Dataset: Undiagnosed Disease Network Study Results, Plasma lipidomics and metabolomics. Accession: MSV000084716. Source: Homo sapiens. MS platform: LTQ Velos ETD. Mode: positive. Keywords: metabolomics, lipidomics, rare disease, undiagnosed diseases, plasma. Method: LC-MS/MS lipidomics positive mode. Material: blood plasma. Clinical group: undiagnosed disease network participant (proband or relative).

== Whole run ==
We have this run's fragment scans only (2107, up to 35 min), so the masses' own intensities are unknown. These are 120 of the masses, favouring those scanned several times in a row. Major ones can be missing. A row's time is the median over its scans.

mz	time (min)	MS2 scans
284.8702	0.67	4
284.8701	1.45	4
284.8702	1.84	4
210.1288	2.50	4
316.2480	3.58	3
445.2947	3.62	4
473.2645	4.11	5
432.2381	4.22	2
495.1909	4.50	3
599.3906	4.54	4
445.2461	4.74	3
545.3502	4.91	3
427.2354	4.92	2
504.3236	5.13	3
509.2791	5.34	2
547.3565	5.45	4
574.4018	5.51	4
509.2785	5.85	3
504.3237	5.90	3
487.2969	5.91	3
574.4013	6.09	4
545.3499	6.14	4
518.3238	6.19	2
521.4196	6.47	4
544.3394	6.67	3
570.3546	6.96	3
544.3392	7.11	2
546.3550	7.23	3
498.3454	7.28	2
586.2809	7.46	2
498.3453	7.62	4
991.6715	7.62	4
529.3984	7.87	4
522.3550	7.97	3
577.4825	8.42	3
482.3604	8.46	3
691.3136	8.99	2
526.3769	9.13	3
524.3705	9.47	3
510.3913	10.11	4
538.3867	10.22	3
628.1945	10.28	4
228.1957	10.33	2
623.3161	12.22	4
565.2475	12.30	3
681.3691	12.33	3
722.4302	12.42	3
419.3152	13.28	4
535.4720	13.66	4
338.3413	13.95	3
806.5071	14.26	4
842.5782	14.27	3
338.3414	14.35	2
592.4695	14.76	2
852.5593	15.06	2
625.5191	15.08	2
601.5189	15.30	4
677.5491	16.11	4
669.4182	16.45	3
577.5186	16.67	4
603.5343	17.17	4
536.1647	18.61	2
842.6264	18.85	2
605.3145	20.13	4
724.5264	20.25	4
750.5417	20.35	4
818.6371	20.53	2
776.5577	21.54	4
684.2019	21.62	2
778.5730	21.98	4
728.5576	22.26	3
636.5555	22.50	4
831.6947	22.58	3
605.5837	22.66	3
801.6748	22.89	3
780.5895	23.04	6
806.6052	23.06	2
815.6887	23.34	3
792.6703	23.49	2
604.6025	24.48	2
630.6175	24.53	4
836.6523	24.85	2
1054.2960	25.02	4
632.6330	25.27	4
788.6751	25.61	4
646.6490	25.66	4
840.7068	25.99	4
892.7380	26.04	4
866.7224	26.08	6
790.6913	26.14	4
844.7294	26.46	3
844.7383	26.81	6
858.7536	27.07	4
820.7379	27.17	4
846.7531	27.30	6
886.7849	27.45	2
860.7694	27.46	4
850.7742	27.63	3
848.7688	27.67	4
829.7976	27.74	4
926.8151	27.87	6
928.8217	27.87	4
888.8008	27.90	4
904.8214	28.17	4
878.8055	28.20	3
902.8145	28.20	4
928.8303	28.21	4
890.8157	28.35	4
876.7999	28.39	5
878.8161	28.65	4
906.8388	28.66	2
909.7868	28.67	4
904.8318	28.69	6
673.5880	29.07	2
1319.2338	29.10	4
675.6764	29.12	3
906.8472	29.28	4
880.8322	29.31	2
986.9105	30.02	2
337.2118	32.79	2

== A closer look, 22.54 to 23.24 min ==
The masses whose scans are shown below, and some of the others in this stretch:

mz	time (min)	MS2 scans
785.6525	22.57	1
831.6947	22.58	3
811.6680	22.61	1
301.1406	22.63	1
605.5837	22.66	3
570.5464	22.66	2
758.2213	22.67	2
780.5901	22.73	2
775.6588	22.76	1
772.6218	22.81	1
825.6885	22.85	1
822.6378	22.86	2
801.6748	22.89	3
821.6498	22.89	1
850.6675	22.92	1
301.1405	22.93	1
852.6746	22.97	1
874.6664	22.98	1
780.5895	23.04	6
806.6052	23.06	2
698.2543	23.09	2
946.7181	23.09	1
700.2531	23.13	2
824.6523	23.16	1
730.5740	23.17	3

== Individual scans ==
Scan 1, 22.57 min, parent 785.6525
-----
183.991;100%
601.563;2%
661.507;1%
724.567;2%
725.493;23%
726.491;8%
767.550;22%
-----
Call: Likely the lipid SM 40:2;O2 (C45H89N2O6P, [M+H]+). A better scan would help confirm this.
Assigned peaks: 183.991 C7H5O4P+•

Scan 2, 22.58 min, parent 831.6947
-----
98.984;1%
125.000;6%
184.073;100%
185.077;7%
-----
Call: C47H96N2O7P+; most likely C47H95N2O7P as [M+H]+. No structure assigned.
Assigned peaks: 184.073 C5H15NO4P+; 125.000 C2H6O4P+

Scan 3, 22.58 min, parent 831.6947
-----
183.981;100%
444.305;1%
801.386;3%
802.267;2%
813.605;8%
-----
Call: Ion formula probably C47H96N2O7P+. A better scan would help confirm this.

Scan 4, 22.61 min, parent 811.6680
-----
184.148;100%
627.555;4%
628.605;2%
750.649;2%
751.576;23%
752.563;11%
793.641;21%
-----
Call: Ion formula probably C47H92N2O6P+. A better scan would help confirm this. Much of the strong signal is not assigned to this ion.

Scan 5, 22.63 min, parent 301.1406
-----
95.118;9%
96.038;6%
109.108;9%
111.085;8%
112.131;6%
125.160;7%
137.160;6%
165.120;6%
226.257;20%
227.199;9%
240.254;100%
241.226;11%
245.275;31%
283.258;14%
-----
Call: Ion formula probably C16H22NaO4+. A better scan would help confirm this. Much of the strong signal is not assigned to this ion.

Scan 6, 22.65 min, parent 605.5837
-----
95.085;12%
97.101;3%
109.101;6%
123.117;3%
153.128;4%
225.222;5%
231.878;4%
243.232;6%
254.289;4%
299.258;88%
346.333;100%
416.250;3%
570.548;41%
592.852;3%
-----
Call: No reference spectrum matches. Formula: undetermined. Losses from the precursor: H2O + NH3 to 570.548. Small ions: 109.101 C8H13+, 95.085 C7H11+.

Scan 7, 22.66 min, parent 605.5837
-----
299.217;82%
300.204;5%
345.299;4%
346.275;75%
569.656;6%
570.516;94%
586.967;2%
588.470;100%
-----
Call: Likely inorganic or metal-containing ion. A better scan would help confirm this.

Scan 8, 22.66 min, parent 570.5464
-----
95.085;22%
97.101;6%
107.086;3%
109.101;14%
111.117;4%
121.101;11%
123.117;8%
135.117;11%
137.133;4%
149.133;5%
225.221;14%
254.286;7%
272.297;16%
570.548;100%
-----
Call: Ion formula probably C35H72NO4+. A better scan would help confirm this.
Assigned peaks: 570.548 C35H72NO4+ (precursor); 225.221 C15H29O+; 149.133 C11H17+; 137.133 C10H17+; 135.117 C10H15+; 123.117 C9H15+; 121.101 C9H13+; 111.117 C8H15+; 109.101 C8H13+; 107.086 C8H11+; 97.101 C7H13+; 95.085 C7H11+

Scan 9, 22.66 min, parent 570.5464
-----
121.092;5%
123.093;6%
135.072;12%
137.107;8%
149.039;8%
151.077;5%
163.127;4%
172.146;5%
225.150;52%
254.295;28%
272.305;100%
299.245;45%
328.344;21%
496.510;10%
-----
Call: Ion formula probably C35H72NO4+. A better scan would help confirm this.

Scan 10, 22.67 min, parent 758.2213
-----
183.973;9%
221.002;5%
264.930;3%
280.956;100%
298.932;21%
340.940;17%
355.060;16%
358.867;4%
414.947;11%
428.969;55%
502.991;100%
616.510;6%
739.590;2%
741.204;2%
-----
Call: Likely siloxane background ion. A better scan would help confirm this.

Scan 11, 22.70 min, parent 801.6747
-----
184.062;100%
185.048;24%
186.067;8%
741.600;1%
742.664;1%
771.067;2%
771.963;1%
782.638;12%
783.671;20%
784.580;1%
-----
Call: Tentatively the lipid SM 41:2;O2 (C46H91N2O6P, [M+H]+). The selected precursor is its M+2 isotope peak.

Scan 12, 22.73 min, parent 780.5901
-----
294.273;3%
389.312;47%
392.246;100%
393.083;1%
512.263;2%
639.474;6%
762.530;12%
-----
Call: The ion is C45H83NO7P+. A better scan would help confirm this.

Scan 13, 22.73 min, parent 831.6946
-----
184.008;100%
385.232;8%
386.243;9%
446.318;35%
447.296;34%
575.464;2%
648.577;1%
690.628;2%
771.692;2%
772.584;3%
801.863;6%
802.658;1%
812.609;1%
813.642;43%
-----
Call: Ion formula probably C47H96N2O7P+. A better scan would help confirm this.

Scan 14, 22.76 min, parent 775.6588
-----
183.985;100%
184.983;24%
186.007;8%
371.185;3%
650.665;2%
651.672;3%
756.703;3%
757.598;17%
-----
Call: Ion formula probably C44H90N2O6P+. The selected precursor is its M+2 isotope peak.

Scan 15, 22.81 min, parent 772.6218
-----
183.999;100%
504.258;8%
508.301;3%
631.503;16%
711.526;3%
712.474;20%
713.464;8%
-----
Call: Ion formula probably C44H87NO7P+. A better scan would help confirm this.

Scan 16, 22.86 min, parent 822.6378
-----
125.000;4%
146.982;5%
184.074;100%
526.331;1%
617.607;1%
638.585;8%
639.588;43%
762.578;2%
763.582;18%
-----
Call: Tentatively the lipid PC O-40:5 (C48H88NO7P, [M+H]+).
Assigned peaks: 639.588 C47H75+; 184.074 C5H15NO4P+

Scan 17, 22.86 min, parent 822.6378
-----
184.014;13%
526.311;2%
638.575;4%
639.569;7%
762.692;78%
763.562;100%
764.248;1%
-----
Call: Ion formula probably C48H89NO7P+. A better scan would help confirm this.
Assigned peaks: 763.562 C45H80O7P+; 639.569 C43H75O3+

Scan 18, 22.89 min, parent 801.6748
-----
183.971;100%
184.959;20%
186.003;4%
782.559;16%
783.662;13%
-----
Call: Ion formula probably C46H92N2O6P+. The selected precursor is its M+2 isotope peak.

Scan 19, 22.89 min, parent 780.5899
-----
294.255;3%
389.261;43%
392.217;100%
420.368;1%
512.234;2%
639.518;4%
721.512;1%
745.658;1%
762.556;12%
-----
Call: Ion formula probably C45H83NO7P+.

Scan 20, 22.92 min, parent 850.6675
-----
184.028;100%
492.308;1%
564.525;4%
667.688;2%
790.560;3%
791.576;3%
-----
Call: The ion is C50H93NO7P+. Likely class: Glycerophospholipids. A better scan would help confirm this.
Assigned peaks: 184.028 C8H9O3P+•

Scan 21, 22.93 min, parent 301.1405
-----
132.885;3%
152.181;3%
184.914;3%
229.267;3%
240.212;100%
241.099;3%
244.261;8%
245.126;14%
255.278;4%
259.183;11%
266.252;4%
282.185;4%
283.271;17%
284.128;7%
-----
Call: Ion formula probably C16H22NaO4+. A better scan would help confirm this. Much of the strong signal is not assigned to this ion.

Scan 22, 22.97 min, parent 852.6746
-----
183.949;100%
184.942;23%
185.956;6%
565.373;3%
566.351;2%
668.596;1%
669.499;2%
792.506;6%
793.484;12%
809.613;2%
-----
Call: Ion formula probably C50H93NO7P+. The selected precursor is its M+2 isotope peak.

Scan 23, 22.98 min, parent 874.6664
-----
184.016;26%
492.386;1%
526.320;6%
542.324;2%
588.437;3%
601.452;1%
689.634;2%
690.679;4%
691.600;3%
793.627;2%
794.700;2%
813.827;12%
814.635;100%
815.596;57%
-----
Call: Ion formula probably C52H93NO7P+. A better scan would help confirm this. Much of the strong signal is not assigned to this ion.

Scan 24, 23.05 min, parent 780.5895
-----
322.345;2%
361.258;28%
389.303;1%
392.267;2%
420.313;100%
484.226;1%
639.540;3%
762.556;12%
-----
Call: Ion formula probably C45H83NO7P+. A better scan would help confirm this.

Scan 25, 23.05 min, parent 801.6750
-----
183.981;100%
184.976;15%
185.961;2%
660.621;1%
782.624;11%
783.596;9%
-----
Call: Likely the lipid SM 41:2;O2 (C46H91N2O6P, [M+H]+). The selected precursor is its M+2 isotope peak.

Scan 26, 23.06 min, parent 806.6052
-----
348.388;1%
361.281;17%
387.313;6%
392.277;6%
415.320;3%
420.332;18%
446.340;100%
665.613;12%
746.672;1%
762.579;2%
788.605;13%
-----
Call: The ion is C47H85NO7P+. Likely class: Glycerophospholipids. A better scan would help confirm this.
Assigned peaks: 446.340 C24H49NO4P+

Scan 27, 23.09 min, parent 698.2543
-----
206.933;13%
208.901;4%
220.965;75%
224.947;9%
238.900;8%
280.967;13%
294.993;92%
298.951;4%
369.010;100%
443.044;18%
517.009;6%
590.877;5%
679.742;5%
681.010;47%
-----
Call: Likely siloxane background ion. A better scan would help confirm this.

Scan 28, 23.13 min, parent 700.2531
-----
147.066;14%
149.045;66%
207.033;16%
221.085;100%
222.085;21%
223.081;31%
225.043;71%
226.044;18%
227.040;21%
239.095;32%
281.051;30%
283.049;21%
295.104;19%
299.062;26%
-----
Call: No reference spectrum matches. Formula: undetermined. Small ions: 149.045 C5H9O5+, 147.066 C6H11O4+.

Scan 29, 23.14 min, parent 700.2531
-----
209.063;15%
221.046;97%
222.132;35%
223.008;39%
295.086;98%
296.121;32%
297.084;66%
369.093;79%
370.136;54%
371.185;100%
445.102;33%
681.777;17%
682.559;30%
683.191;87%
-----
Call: Likely siloxane background ion. A better scan would help confirm this.

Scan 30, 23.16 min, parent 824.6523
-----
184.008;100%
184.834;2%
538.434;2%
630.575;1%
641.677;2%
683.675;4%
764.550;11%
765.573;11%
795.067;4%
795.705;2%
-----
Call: Ion formula probably C48H91NO7P+. A better scan would help confirm this.

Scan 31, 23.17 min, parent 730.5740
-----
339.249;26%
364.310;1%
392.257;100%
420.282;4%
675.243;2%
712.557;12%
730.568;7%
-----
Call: The ion is C41H81NO7P+. Likely class: Glycerophospholipids. A better scan would help confirm this.
Assigned peaks: 730.568 C41H81NO7P+ (precursor); 392.257 C19H39NO5P+

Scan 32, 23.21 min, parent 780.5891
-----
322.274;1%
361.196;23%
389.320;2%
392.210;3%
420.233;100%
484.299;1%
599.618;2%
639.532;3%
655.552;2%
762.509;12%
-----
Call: The ion is C45H83NO7P+. A better scan would help confirm this.

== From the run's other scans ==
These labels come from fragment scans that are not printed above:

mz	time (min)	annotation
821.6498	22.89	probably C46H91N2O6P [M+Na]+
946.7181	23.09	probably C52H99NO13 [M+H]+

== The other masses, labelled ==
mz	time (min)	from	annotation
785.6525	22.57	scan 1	likely SM 40:2;O2, C45H89N2O6P [M+H]+
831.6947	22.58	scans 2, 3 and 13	probably C47H95N2O7P [M+H]+
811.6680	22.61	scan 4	tentatively C47H92N2O6P+ (the spectrum may be mixed)
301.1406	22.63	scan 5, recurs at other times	tentatively C16H22NaO4+ (the spectrum may be mixed) (perhaps background, or a peak's tail)
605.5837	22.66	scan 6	unlabelled
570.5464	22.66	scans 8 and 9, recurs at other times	tentatively C35H72NO4+ (perhaps background, or a peak's tail)
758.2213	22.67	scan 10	probably a siloxane background ion
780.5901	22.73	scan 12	probably C45H83NO7P+
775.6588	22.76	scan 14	perhaps an isotope peak of C44H90N2O6P+
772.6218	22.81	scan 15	tentatively C44H87NO7P+
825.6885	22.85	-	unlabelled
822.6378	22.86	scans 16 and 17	tentatively PC O-40:5, C48H88NO7P [M+H]+
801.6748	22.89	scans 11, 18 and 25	perhaps an isotope peak of C46H92N2O6P+
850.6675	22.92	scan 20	probably C50H93NO7P+
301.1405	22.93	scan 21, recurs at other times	tentatively C16H22NaO4+ (the spectrum may be mixed) (perhaps background, or a peak's tail)
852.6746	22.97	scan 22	perhaps an isotope peak of C50H93NO7P+
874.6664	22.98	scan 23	tentatively C52H93NO7P+ (the spectrum may be mixed)
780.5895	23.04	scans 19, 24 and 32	tentatively C45H83NO7P+
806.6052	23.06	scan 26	probably C47H85NO7P+
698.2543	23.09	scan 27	probably a siloxane background ion
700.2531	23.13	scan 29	probably a siloxane background ion
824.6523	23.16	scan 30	tentatively C48H91NO7P+
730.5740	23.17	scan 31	probably C41H81NO7P+